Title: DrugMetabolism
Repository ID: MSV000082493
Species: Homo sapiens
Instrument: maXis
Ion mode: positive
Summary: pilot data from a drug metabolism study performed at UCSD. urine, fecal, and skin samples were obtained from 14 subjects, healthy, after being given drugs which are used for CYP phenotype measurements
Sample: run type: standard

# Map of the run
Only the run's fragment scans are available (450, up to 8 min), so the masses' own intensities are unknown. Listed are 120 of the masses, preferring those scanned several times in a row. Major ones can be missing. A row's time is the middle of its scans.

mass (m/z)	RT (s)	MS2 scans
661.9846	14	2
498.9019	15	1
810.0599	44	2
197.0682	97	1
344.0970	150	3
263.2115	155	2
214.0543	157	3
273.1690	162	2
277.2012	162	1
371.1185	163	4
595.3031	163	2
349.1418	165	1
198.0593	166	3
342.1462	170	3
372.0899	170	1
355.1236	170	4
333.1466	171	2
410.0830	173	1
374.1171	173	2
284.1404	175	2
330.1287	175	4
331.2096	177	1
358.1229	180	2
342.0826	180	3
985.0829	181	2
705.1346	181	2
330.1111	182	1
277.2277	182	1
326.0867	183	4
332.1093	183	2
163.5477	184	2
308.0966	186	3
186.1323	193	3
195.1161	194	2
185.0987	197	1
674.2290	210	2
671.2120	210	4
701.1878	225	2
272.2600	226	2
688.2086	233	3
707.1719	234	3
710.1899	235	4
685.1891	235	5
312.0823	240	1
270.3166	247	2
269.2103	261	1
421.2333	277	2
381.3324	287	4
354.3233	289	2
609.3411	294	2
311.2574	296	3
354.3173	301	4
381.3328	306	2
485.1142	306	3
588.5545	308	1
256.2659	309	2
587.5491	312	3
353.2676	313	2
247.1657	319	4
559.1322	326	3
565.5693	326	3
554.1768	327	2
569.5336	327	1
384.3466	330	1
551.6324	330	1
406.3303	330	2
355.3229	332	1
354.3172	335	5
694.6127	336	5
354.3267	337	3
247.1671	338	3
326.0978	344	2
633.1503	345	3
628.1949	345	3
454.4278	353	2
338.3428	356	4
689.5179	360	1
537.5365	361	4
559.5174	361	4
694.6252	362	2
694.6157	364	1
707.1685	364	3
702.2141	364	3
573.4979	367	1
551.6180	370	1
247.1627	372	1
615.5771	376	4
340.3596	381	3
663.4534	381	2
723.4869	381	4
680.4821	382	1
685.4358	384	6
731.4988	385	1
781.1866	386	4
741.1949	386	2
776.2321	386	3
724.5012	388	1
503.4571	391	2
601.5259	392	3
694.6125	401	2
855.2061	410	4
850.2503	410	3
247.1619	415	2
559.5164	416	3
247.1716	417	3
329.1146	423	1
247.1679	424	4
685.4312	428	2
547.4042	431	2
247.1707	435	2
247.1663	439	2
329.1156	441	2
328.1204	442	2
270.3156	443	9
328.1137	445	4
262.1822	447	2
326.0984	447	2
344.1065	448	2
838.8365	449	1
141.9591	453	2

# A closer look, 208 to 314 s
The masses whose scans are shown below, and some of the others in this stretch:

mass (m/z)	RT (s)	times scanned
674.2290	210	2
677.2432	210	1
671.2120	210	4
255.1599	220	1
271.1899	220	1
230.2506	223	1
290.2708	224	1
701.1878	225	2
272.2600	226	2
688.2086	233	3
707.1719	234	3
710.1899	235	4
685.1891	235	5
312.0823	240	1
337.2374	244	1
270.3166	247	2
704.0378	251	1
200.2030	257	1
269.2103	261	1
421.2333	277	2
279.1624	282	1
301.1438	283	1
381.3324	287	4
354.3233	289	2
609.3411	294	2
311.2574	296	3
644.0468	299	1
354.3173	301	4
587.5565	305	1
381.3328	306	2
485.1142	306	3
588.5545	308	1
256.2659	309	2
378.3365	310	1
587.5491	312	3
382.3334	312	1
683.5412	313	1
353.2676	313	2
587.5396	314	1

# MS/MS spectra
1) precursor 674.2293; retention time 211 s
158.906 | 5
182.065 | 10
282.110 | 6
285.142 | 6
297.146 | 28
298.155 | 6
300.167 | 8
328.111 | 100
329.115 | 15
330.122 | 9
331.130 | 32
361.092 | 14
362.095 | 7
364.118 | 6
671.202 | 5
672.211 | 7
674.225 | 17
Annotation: Formula candidates: C29H40NO17+, score 0.41.

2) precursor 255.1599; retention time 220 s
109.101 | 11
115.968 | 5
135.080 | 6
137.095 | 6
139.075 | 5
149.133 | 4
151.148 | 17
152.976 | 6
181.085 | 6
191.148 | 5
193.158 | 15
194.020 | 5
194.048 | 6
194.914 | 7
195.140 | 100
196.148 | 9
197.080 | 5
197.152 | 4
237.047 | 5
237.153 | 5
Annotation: Losses from the precursor: C2H4O2 to 195.140, C6H10O4 to 109.101. Low-mass fragments fit 151.148 C11H19+, 109.101 C8H13+.

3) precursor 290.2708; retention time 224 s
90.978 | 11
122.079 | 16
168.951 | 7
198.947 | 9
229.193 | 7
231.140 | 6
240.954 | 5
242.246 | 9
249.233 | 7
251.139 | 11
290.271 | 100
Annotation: Tentative composition C16H36NO3+. This scan alone may not settle the call.

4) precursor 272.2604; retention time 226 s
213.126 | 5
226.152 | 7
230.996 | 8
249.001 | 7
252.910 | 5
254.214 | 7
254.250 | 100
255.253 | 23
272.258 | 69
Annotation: Composition C16H34NO2+; not identified further. This scan alone may not settle the call.

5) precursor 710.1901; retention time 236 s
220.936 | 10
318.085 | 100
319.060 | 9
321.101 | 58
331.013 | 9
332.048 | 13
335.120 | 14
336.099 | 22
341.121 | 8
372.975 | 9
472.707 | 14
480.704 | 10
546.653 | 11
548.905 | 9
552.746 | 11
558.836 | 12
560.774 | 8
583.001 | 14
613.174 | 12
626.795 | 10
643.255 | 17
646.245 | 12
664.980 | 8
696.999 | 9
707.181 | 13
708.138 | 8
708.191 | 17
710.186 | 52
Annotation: Formula candidates: C31H36NO18+, score 0.15.

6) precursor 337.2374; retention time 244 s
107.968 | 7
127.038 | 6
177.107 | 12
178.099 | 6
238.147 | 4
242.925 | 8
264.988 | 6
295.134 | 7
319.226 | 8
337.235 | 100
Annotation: Tentative composition C20H33O4+. This scan alone may not settle the call.

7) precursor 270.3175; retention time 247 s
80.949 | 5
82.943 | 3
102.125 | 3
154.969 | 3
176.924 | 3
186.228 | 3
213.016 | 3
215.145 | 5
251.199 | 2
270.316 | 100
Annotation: Composition C18H40N+; not identified further. This scan alone may not settle the call.

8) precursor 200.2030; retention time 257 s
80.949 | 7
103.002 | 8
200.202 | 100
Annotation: Tentative composition C12H26NO+. This scan alone may not settle the call.

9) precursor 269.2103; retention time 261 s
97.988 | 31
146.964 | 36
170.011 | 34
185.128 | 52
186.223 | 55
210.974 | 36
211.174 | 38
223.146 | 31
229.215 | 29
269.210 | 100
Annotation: Tentative composition C16H29O3+. This scan alone may not settle the call. Some main peaks are unassigned, so the spectrum may be mixed.

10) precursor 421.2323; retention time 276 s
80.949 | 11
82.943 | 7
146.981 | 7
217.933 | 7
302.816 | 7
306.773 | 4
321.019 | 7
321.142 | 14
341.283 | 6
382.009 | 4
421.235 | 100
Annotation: Tentatively Tri(butoxyethyl)phosphate, CCCCOCCOP(=O)(OCCOCCCC)OCCOCCCC (C18H39O7P, [M+Na]+).

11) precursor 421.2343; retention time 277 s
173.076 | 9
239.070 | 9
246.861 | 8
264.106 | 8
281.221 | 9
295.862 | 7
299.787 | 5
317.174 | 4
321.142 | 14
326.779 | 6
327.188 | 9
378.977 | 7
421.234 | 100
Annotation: Composition C18H39NaO7P+; not identified further. This scan alone may not settle the call.

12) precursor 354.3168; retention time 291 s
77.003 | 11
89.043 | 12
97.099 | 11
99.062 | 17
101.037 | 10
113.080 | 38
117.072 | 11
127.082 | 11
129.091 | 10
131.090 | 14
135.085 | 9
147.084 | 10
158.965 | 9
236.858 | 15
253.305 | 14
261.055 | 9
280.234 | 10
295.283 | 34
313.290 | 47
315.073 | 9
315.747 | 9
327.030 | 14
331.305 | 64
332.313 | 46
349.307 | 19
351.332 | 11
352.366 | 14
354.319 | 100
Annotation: Low-mass fragments fit 113.080 C4H9N4+, 97.099 C7H13+.

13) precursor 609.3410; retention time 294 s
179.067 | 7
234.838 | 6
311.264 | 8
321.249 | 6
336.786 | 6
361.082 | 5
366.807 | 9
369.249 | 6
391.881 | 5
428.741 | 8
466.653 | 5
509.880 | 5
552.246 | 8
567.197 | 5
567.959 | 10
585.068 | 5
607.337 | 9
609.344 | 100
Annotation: Composition C34H50NaO8+; not identified further. Another ion of the same compound would help confirm this.

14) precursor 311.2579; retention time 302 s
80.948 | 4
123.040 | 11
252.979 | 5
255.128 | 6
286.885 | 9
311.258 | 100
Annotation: Composition C19H35O3+; not identified further. This scan alone may not settle the call.

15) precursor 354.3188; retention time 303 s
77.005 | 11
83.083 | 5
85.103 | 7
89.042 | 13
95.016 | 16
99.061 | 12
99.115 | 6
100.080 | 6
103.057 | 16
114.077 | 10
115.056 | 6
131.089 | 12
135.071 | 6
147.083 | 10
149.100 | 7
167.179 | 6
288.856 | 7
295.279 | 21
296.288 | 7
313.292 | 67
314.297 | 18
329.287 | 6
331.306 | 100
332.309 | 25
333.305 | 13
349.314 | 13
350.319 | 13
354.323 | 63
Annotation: Low-mass fragments fit 167.179 C12H23+, 99.115 C7H15+.

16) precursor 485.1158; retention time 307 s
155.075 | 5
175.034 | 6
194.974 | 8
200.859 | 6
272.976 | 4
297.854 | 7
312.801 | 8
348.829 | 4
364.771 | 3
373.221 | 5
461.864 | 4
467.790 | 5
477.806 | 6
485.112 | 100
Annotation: Tentative composition C23H21F3N2NaO3S+. Another ion of the same compound would help confirm this.

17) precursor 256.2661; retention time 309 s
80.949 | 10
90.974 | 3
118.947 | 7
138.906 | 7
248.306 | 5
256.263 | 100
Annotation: Tentative composition C16H34NO+. This scan alone may not settle the call.

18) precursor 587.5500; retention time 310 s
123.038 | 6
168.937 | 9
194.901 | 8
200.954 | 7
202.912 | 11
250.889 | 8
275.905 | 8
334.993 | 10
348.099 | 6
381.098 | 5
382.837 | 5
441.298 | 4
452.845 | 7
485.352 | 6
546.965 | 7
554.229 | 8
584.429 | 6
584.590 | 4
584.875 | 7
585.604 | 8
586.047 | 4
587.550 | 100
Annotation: Tentative composition C36H72N2NaO2+. Another ion of the same compound would help confirm this.

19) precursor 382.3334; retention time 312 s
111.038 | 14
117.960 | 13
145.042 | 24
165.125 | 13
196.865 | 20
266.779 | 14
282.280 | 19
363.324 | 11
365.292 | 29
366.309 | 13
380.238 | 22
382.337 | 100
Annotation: Tentative composition C23H44NO3+. This scan alone may not settle the call.

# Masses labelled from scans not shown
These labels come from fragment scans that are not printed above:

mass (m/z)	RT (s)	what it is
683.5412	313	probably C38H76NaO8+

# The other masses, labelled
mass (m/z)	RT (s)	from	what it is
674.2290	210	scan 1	unknown
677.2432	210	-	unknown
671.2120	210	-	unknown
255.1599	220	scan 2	unknown
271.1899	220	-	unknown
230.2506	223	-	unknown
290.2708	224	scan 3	tentatively C16H36NO3+
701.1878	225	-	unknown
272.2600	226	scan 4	probably C16H34NO2+
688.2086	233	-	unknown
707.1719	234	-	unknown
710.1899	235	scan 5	unknown
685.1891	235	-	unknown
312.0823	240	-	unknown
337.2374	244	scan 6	tentatively C20H33O4+
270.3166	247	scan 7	probably C18H40N+
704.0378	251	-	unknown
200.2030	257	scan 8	tentatively C12H26NO+
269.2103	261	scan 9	tentatively C16H29O3+ (the spectrum may be mixed)
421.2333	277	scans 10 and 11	tentatively Tri(butoxyethyl)phosphate, C18H39O7P [M+Na]+, usually a lab contaminant
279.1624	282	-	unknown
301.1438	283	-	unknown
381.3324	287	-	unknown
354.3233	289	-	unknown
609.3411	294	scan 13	probably C34H50NaO8+
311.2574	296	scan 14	probably C19H35O3+
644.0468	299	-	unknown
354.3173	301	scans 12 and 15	unknown
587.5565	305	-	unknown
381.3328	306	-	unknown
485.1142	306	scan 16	tentatively C23H21F3N2NaO3S+
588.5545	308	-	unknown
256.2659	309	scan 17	tentatively C16H34NO+
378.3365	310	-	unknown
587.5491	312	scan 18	tentatively C36H72N2NaO2+
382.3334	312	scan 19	tentatively C23H44NO3+
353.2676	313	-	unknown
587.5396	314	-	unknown